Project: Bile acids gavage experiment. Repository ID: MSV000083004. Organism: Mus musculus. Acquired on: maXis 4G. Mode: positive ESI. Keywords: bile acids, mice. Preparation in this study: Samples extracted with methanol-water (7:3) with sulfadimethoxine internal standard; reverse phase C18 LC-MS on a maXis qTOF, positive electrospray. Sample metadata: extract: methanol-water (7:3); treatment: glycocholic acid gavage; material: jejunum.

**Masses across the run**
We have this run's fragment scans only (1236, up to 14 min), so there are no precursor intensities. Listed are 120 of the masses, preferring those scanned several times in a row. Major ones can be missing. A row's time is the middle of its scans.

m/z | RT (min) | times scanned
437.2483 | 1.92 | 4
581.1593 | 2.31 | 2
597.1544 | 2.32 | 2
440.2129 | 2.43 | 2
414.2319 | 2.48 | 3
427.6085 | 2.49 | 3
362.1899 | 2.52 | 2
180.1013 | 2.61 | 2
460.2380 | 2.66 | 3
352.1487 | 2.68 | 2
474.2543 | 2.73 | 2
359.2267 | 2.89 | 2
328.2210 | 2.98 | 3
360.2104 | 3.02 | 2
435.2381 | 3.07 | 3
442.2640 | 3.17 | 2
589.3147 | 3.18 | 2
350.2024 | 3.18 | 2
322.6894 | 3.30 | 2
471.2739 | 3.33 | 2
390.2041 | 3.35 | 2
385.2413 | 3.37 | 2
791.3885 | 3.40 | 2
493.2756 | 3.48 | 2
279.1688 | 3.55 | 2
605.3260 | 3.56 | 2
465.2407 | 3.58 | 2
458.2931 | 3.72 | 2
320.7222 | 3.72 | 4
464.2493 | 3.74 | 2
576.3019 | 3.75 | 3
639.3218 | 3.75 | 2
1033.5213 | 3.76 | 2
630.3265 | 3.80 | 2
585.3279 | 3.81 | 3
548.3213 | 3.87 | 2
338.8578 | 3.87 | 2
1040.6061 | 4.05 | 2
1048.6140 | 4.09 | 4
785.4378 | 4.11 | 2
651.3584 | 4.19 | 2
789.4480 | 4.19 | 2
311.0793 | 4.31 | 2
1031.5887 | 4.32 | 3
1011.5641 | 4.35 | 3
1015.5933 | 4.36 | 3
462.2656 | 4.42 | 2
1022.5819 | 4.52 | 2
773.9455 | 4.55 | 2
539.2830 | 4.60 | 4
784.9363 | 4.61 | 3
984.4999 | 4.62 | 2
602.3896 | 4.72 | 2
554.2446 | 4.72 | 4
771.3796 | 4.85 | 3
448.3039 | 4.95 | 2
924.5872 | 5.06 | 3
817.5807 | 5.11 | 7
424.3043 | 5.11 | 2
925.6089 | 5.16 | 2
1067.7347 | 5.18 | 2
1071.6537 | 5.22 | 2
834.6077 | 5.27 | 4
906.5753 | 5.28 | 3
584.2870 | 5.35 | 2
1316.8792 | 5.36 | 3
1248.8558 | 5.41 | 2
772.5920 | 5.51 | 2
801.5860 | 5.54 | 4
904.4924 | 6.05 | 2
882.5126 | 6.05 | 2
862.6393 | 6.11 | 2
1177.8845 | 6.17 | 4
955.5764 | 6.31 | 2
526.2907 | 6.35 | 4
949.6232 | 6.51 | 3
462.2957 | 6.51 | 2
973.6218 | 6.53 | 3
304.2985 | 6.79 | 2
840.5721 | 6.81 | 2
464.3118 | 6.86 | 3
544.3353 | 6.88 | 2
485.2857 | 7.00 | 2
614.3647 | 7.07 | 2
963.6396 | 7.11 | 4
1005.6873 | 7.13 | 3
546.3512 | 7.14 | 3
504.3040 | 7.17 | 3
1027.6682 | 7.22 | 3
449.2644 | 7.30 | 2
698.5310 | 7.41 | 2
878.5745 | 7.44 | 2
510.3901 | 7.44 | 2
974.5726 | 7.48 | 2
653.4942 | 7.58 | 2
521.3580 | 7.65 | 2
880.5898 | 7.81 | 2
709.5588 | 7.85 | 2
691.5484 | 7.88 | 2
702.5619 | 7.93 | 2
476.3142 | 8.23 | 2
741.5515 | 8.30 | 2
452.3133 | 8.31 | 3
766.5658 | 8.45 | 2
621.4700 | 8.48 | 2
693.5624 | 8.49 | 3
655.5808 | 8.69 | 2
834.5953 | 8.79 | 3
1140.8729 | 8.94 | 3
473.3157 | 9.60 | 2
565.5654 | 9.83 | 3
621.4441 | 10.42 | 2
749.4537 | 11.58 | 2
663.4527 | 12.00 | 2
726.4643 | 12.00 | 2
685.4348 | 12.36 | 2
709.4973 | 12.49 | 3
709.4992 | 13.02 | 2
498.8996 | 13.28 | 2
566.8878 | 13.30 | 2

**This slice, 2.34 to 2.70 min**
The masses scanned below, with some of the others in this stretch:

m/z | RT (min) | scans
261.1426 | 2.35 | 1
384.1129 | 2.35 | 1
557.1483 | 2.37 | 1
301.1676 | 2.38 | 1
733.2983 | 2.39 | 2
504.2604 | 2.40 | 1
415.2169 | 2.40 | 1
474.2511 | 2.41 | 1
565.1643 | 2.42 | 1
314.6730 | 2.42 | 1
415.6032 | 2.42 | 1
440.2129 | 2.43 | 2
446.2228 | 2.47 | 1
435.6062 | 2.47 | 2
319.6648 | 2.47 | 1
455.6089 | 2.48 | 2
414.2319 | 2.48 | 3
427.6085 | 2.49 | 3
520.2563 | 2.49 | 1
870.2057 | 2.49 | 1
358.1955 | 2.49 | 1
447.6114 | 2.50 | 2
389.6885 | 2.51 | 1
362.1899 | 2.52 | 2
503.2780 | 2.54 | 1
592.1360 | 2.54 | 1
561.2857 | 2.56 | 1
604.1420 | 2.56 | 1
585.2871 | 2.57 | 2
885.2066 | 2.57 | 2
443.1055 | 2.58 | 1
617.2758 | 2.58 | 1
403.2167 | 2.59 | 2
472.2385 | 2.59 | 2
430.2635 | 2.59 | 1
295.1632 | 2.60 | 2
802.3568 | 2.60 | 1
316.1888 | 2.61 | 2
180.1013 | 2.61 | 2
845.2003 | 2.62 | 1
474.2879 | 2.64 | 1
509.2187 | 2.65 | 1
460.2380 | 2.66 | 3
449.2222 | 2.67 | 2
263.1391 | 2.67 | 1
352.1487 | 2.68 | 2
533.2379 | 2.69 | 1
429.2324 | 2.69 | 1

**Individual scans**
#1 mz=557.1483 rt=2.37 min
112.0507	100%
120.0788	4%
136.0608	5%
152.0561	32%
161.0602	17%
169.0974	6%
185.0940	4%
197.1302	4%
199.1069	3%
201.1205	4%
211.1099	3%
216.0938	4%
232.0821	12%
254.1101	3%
Tentative composition C19H26N8O10P+.
Fragment ions:
112.0507: C4H6N3O+
136.0608: C4H10NO4+
161.0602: C10H9O2+
169.0974: C8H13N2O2+
Possible structures for C19H25N8O10P [M+H]+ (probability):
0.23 N=c1ccn(C2CC(OP(=O)(O)OCC3OC(n4cnc5c(O)nc(=N)[nH]c54)CC3O)C(CO)O2)c(O)n1
0.11 Nc1ccn(C2CC(O)C(COP(=O)(O)OC3CC(n4cnc5c(=O)[nH]c(N)nc54)OC3CO)O2)c(=O)n1
0.03 Nc1ccn(C2CC(O)C(COP(=O)(O)OCC3OC(n4cnc5c(=O)[nH]c(N)nc54)CC3O)O2)c(=O)n1 (in silico)
0.63 not listed

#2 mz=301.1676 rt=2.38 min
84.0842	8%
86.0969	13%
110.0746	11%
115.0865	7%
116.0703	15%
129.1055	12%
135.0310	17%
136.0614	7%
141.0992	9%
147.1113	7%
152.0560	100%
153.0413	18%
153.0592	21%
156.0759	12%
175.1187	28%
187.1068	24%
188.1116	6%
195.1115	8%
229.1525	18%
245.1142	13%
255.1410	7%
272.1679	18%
Small ions: 116.0703 C5H10NO2+, 115.0865 C5H11N2O+, 86.0969 C5H12N+. No formula scored well. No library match.

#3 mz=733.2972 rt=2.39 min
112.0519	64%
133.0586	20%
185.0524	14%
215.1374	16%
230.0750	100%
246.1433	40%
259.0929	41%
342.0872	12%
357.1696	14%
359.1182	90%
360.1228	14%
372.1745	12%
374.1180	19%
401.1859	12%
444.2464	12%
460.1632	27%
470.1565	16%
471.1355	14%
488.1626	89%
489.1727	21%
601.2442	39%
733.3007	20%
Tentative composition C28H45N8O15+.
Fragment ions:
470.1565: C11H28N5O15+
733.3007: C28H45N8O15+ (precursor)

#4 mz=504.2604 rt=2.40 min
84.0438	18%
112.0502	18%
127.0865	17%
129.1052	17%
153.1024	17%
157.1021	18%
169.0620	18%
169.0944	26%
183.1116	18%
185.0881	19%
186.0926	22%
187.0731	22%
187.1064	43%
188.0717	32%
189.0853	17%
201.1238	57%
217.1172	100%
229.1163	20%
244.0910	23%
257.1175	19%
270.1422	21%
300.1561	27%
Small ions: 157.1021 C12H13+, 112.0502 C4H6N3O+, 84.0438 C4H6NO+. Commonly read as 84.0438 (glutamate or glutamine fragment), though other structures fit. No formula scored well. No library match.

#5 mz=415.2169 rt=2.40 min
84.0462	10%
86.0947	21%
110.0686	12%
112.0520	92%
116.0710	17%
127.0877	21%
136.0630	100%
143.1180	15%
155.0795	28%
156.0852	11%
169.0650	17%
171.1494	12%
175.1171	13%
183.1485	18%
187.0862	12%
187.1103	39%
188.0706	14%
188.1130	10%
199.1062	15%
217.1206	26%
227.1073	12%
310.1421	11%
Small ions: 116.0710 C5H10NO2+. No formula scored well. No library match.

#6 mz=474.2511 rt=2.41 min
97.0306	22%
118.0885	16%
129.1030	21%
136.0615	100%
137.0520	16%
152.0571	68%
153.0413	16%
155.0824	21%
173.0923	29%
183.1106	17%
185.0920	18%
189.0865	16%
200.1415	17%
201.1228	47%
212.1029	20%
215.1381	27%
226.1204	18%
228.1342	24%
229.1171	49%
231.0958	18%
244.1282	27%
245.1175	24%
Small ions: 129.1030 C6H13N2O+. No formula scored well. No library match.

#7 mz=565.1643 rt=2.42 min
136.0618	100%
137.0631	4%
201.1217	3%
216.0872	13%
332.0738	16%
C20H26N10O8P+; most likely C20H25N10O8P as [M+H]+. No structure assigned. Class: Purine nucleotides.
Fragment ions:
136.0618: C5H6N5+
Possible structures for C20H25N10O8P [M+H]+ (probability):
0.26 dApdA, Nc1ncnc2c1ncn2C1CC(O)C(COP(=O)(O)OC2CC(n3cnc4c(N)ncnc43)OC2CO)O1
0.19 Nc1ncnc2c1ncn2C1CC(O)C(COP(=O)(O)OCC2OC(n3cnc4c(N)ncnc43)CC2O)O1
0.55 not listed

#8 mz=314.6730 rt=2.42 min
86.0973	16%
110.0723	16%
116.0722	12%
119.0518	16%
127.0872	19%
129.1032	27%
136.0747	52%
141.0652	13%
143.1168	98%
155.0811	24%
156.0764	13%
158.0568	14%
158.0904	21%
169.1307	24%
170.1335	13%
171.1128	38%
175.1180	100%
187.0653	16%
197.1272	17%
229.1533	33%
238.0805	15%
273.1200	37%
Small ions: 86.0973 C5H12N+. Commonly read as 86.0973 (leucine or isoleucine immonium), though other structures fit. No formula scored well. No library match.

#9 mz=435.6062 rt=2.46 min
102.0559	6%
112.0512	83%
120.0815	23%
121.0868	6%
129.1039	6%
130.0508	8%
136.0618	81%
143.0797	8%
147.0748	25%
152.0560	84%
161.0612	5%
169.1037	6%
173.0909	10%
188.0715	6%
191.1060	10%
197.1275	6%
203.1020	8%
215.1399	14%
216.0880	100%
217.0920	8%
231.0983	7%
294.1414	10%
Small ions: 130.0508 C5H8NO3+, 120.0815 C8H10N+, 102.0559 C4H8NO2+. Commonly read as 120.0815 (phenylalanine immonium), though other structures fit. No formula scored well. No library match.

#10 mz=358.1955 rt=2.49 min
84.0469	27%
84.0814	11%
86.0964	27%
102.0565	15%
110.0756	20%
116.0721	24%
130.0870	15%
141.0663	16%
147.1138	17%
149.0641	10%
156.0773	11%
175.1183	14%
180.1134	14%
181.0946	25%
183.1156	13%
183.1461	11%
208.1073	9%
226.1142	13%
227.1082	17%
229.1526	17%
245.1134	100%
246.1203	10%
The ion is C16H28N3O6+.
Fragment ions:
84.0814: C5H10N+
86.0964: C5H12N+
130.0870: C6H12NO2+
141.0663: C6H9N2O2+
147.1138: C6H15N2O2+
156.0773: C6H10N3O2+
180.1134: C9H14N3O+
208.1073: C10H14N3O2+
245.1134: C10H17N2O5+
Possible structures for C16H27N3O6 [M+H]+ (probability):
0.16 Leu-Pro-Glu, CC(C)CC(N)C(=O)N1CCCC1C(=O)NC(CCC(=O)O)C(=O)O
0.13 Ile-Glu-Pro, CCC(C)C(N)C(=O)NC(CCC(=O)O)C(=O)N1CCCC1C(=O)O
0.11 Leu-Glu-Pro, CC(C)CC(N)C(=O)NC(CCC(=O)O)C(=O)N1CCCC1C(=O)O
0.04 Ile-Pro-Glu, CCC(C)C(N)C(=O)N1CCCC1C(=O)NC(CCC(=O)O)C(=O)O
0.56 not listed

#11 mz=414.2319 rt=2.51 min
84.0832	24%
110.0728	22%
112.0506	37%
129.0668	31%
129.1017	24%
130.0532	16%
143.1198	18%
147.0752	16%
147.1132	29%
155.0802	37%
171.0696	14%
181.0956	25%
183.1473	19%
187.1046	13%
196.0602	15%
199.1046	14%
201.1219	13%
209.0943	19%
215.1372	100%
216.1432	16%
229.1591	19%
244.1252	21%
Tentative composition C18H32N5O6+. A better scan would help confirm this.
Fragment ions:
112.0506: C4H6N3O+
129.0668: C5H9N2O2+
129.1017: C6H13N2O+
130.0532: C8H6N2+•
147.1132: C6H15N2O2+
155.0802: C5H9N5O+•
196.0602: C9H10NO4+
199.1046: C4H15N4O5+
209.0943: C13H11N3+•
244.1252: C5H18N5O6+

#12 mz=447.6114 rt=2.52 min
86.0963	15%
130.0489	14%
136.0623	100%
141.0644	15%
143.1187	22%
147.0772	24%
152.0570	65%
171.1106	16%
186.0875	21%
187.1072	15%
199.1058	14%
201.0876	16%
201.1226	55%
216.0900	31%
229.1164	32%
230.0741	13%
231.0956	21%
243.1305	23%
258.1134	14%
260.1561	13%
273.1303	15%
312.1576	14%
Small ions: 143.1187 C7H15N2O+, 86.0963 C5H12N+. Commonly read as 86.0963 (leucine or isoleucine immonium), though other structures fit. No formula scored well. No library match.

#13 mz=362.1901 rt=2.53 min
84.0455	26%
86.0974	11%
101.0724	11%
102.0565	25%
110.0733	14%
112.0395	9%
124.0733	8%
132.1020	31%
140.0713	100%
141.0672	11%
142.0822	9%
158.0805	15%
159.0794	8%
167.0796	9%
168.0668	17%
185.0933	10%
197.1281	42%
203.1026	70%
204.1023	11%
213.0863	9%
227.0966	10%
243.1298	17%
C15H28N3O7+; most likely C15H27N3O7 as [M+H]+. No structure assigned.
Fragment ions:
86.0974: C5H12N+
112.0395: C5H6NO2+
132.1020: C6H14NO2+
140.0713: C7H10NO2+
158.0805: C7H12NO3+
197.1281: C10H17N2O2+
203.1026: C8H15N2O4+
204.1023: C12H14NO2+
213.0863: C9H13N2O4+
Possible structures for C15H27N3O7 [M+H]+ (probability):
0.16 Thr-Glu-Leu, CC(C)CC(NC(=O)C(CCC(=O)O)NC(=O)C(N)C(C)O)C(=O)O
0.14 Thr-Glu-Ile, CCC(C)C(NC(=O)C(CCC(=O)O)NC(=O)C(N)C(C)O)C(=O)O
0.70 not listed

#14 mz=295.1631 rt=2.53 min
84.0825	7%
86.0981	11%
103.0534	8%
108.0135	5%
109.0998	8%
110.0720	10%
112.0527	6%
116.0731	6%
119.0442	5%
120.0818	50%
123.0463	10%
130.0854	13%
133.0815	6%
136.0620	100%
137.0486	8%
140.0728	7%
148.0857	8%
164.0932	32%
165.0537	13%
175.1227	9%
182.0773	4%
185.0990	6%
Tentative composition C15H23N2O4+. A better scan would help confirm this.

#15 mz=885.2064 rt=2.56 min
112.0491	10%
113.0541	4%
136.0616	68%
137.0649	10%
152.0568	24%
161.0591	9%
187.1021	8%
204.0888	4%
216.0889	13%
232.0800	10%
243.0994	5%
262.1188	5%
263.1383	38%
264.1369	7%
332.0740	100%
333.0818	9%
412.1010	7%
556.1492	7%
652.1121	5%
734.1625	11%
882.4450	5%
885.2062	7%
[M+H]+ of C30H38N12O16P2; a weak lead is Cc1cn(C2CC(OP(=O)(O)OCC3OC(n4cnc5c(N)ncnc54)CC3OP(=O)(O)OCC3OC(n4cnc5c(=O)[nH]c(N)nc54)CC3O)C(CO)O2)c(=O)[nH]c1=O or something close to it. Class: Pyrimidine nucleotides.
Fragment ions:
136.0616: C5H6N5+
152.0568: C5H6N5O+
885.2062: C30H39N12O16P2+ (precursor)
Possible structures for C30H38N12O16P2 [M+H]+ (probability):
0.34 Cc1cn(C2CC(OP(=O)(O)OCC3OC(n4cnc5c(N)ncnc54)CC3OP(=O)(O)OCC3OC(n4cnc5c(=O)[nH]c(N)nc54)CC3O)C(CO)O2)c(=O)[nH]c1=O
0.19 Cc1cn(C2CC(O)C(COP(=O)(O)OC3CC(n4cnc5c(=O)[nH]c(N)nc54)OC3COP(=O)(O)OC3CC(n4cnc5c(N)ncnc54)OC3CO)O2)c(=O)[nH]c1=O
0.15 Cc1cn(C2CC(OP(=O)(O)OCC3OC(n4cnc5c(=O)[nH]c(N)nc54)CC3OP(=O)(O)OCC3OC(n4cnc5c(N)ncnc54)CC3O)C(CO)O2)c(=O)[nH]c1=O
0.04 Cc1cn(C2CC(O)C(COP(=O)(O)OC3CC(n4cnc5c(N)ncnc54)OC3COP(=O)(O)OC3CC(n4cnc5c(=O)[nH]c(N)nc54)OC3CO)O2)c(=O)[nH]c1=O
0.28 not listed

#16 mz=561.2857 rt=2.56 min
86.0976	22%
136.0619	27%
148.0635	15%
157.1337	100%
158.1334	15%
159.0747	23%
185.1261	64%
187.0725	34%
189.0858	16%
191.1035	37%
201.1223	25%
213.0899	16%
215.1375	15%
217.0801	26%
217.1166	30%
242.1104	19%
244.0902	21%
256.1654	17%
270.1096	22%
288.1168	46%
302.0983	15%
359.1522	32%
Tentative composition C23H41N6O10+. Another ion of the same compound would help confirm this.
Fragment ions:
136.0619: C5H6N5+
148.0635: C8H8N2O+•
157.1337: C8H17N2O+
217.0801: C6H11N5O4+•
242.1104: C5H16N5O6+
256.1654: C12H22N3O3+
270.1096: C11H16N3O5+
359.1522: C9H23N6O9+

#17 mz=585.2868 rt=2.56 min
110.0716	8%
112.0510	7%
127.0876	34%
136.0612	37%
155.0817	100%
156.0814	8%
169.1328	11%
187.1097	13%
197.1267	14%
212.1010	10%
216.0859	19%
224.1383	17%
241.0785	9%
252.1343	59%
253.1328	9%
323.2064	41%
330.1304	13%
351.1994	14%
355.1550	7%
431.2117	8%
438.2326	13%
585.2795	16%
C25H41N6O10+; most likely C25H40N6O10 as [M+H]+. No structure assigned.
Fragment ions:
110.0716: C5H8N3+
112.0510: C4H6N3O+
127.0876: C6H11N2O+
155.0817: C7H11N2O2+
156.0814: C11H10N+
169.1328: C9H17N2O+
187.1097: C11H13N3+•
197.1267: C8H15N5O+•
216.0859: C9H14NO5+
241.0785: C5H13N4O7+
252.1343: C12H18N3O3+
253.1328: C16H17N2O+
330.1304: C13H20N3O7+
351.1994: C12H27N6O6+
Possible structures for C25H40N6O10 [M+H]+ (probability):
0.18 CC(C)C(NC(=O)C1CCCN1C(=O)C1CCCN1C(=O)CN)C(=O)NC(CO)C(=O)NC(CCC(=O)O)C(=O)O (in silico)
0.82 not listed

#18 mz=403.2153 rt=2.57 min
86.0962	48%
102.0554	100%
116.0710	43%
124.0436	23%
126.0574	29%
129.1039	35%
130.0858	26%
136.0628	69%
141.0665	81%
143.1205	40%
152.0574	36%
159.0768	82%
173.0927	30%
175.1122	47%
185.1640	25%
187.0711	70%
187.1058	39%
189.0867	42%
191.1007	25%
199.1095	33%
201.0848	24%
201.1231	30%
Tentative composition C17H31N4O7+. A better scan would help confirm this.
Fragment ions:
86.0962: C5H12N+
102.0554: C4H8NO2+
116.0710: C5H10NO2+
130.0858: C6H12NO2+
136.0628: C7H8N2O+•
141.0665: C6H9N2O2+
152.0574: C7H8N2O2+•
159.0768: C6H11N2O3+
173.0927: C7H13N2O3+
175.1122: C12H15O+
185.1640: C10H21N2O+
187.0711: C7H11N2O4+
189.0867: C7H13N2O4+
199.1095: C12H13N3+•
201.1231: C9H17N2O3+

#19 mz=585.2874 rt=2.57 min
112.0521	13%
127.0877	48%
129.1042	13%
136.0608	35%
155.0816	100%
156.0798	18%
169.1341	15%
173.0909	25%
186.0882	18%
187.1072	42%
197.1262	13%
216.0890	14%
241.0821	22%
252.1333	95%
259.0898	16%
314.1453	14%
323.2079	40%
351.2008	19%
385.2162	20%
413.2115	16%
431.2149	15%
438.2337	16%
Tentative composition C25H41N6O10+. A better scan would help confirm this.
Fragment ions:
136.0608: C4H10NO4+
155.0816: C7H11N2O2+
169.1341: C9H17N2O+
186.0882: C7H12N3O3+
187.1072: C8H15N2O3+
197.1262: C8H15N5O+•
216.0890: C10H10N5O+
431.2149: C18H31N4O8+
Possible structures for C25H40N6O10 [M+H]+ (probability):
0.12 CC(C)C(NC(=O)C1CCCN1C(=O)C1CCCN1C(=O)CN)C(=O)NC(CO)C(=O)NC(CCC(=O)O)C(=O)O (in silico)
0.88 not listed

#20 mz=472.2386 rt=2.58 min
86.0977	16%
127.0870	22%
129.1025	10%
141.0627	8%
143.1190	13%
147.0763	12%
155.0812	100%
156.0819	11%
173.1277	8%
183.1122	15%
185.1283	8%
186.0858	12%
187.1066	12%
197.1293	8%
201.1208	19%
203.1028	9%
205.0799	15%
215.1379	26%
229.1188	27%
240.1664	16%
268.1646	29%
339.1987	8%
Small ions: 147.0763 C5H11N2O3+, 129.1025 C6H13N2O+, 127.0870 C6H11N2O+. No formula scored well. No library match.

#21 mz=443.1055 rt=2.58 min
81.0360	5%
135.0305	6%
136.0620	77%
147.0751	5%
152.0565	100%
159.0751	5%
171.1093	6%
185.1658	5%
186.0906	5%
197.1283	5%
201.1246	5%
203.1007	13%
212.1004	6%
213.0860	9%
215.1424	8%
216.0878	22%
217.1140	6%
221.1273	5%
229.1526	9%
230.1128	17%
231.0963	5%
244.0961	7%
No formula scored well. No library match.

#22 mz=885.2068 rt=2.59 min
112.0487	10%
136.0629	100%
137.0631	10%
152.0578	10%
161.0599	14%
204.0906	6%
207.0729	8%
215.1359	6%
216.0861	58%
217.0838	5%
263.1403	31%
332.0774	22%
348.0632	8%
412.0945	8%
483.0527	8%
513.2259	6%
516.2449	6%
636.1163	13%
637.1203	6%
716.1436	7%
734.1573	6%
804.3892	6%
[M+H]+ of C30H38N12O16P2; a weak lead is Cc1cn(C2CC(OP(=O)(O)OCC3OC(n4cnc5c(N)ncnc54)CC3OP(=O)(O)OCC3OC(n4cnc5c(=O)[nH]c(N)nc54)CC3O)C(CO)O2)c(=O)[nH]c1=O or something close to it. Class: Pyrimidine nucleotides.
Possible structures for C30H38N12O16P2 [M+H]+ (probability):
0.34 Cc1cn(C2CC(OP(=O)(O)OCC3OC(n4cnc5c(N)ncnc54)CC3OP(=O)(O)OCC3OC(n4cnc5c(=O)[nH]c(N)nc54)CC3O)C(CO)O2)c(=O)[nH]c1=O
0.16 Cc1cn(C2CC(O)C(COP(=O)(O)OC3CC(n4cnc5c(=O)[nH]c(N)nc54)OC3COP(=O)(O)OC3CC(n4cnc5c(N)ncnc54)OC3CO)O2)c(=O)[nH]c1=O
0.13 Cc1cn(C2CC(OP(=O)(O)OCC3OC(n4cnc5c(=O)[nH]c(N)nc54)CC3OP(=O)(O)OCC3OC(n4cnc5c(N)ncnc54)CC3O)C(CO)O2)c(=O)[nH]c1=O
0.06 Cc1cn(C2CC(O)C(COP(=O)(O)OC3CC(n4cnc5c(N)ncnc54)OC3COP(=O)(O)OC3CC(n4cnc5c(=O)[nH]c(N)nc54)OC3CO)O2)c(=O)[nH]c1=O
0.04 Cc1cn(C2CC(OP(=O)(O)OCC3OC(n4cnc5c(=O)[nH]c(N)nc54)CC3O)C(COP(=O)(O)OC3CC(n4cnc5c(N)ncnc54)OC3CO)O2)c(=O)[nH]c1=O
0.27 not listed

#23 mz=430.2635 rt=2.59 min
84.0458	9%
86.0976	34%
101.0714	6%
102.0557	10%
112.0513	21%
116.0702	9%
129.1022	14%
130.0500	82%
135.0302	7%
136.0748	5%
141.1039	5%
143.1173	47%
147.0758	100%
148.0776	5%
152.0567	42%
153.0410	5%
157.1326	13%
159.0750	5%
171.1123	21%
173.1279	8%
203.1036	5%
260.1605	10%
C19H36N5O6+; most likely C19H35N5O6 as [M+H]+. No structure assigned.
Fragment ions:
101.0714: C4H9N2O+
102.0557: C4H8NO2+
112.0513: C4H6N3O+
116.0702: C5H10NO2+
129.1022: C6H13N2O+
130.0500: C5H8NO3+
135.0302: C5H3N4O+
143.1173: C7H15N2O+
147.0758: C5H11N2O3+
152.0567: C5H6N5O+
153.0410: C5H5N4O2+
171.1123: C8H15N2O2+
173.1279: C8H17N2O2+
203.1036: C8H15N2O4+
260.1605: C11H22N3O4+

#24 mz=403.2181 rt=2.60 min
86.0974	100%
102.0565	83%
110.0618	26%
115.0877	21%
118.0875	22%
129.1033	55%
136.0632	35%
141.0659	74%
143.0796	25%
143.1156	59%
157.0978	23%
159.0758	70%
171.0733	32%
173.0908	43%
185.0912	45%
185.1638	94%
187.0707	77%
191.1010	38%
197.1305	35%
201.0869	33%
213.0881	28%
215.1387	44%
Tentative composition C17H31N4O7+. A better scan would help confirm this.
Fragment ions:
86.0974: C5H12N+
115.0877: C5H11N2O+
129.1033: C6H13N2O+
136.0632: C7H8N2O+•
141.0659: C6H9N2O2+
157.0978: C7H13N2O2+
159.0758: C6H11N2O3+
185.0912: C8H13N2O3+
187.0707: C7H11N2O4+
201.0869: C8H13N2O4+
213.0881: C9H13N2O4+
215.1387: C10H19N2O3+

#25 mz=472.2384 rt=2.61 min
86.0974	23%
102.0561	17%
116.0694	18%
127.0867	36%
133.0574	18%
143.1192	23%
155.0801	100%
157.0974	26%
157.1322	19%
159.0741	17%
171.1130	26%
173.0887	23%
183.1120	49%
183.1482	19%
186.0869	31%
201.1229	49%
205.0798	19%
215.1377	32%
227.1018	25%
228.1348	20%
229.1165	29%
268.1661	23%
Small ions: 157.0974 C7H13N2O2+, 86.0974 C5H12N+. Commonly read as 86.0974 (leucine or isoleucine immonium), though other structures fit. No formula scored well. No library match.

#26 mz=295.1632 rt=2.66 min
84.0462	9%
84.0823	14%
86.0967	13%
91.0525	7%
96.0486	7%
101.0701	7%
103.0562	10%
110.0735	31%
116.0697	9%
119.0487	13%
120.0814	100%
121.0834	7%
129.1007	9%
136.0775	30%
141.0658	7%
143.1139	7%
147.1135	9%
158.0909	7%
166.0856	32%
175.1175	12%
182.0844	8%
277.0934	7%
C15H23N2O4+; most likely C15H22N2O4 as [M+H]+. No structure assigned. Class: Carboxylic acids and derivatives.
Fragment ions:
86.0967: C5H12N+
101.0701: C4H9N2O+
119.0487: C8H7O+
120.0814: C8H10N+
141.0658: C6H9N2O2+
147.1135: C6H15N2O2+
166.0856: C9H12NO2+

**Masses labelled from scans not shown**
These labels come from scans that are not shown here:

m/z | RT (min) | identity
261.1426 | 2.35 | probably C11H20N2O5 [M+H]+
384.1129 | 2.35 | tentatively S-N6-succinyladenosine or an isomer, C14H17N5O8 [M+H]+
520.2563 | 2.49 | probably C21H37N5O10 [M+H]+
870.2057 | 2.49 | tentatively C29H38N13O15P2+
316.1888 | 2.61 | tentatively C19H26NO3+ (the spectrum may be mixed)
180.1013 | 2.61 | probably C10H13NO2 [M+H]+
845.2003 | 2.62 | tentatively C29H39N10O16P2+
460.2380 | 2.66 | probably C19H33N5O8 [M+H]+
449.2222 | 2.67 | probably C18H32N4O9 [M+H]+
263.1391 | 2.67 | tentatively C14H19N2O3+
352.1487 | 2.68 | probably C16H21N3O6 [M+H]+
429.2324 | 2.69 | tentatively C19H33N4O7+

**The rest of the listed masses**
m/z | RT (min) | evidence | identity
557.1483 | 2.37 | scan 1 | tentatively C19H26N8O10P+
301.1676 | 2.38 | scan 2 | not assigned
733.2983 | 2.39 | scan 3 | tentatively C28H45N8O15+
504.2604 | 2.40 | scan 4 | not assigned
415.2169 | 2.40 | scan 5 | not assigned
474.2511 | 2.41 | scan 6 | not assigned
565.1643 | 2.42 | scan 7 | probably C20H25N10O8P [M+H]+
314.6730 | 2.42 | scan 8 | not assigned
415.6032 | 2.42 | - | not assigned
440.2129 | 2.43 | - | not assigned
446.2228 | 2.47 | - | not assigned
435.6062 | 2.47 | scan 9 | not assigned
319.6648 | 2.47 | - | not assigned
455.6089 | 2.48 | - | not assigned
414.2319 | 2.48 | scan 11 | tentatively C18H32N5O6+
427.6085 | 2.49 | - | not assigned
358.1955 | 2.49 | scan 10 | C16H28N3O6+
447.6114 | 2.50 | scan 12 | not assigned
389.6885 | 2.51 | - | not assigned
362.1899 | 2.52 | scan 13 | probably C15H27N3O7 [M+H]+
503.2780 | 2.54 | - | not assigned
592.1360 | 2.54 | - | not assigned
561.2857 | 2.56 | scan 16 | tentatively C23H41N6O10+
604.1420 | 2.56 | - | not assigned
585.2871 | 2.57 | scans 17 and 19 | probably C25H40N6O10 [M+H]+
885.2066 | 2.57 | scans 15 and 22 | tentatively Cc1cn(C2CC(OP(=O)(O)OCC3OC(n4cnc5c(N)ncnc54)CC3OP(=O)(O)OCC3OC(n4cnc5c(=O)[nH]c(N)nc54)CC3O)C(CO)O2)c(=O)[nH]c1=O or an isomer, C30H38N12O16P2 [M+H]+
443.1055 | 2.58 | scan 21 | not assigned
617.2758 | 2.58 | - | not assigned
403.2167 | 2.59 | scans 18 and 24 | tentatively C17H31N4O7+
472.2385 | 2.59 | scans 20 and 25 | not assigned
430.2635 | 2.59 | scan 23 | probably C19H35N5O6 [M+H]+
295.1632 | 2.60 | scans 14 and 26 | probably C15H22N2O4 [M+H]+
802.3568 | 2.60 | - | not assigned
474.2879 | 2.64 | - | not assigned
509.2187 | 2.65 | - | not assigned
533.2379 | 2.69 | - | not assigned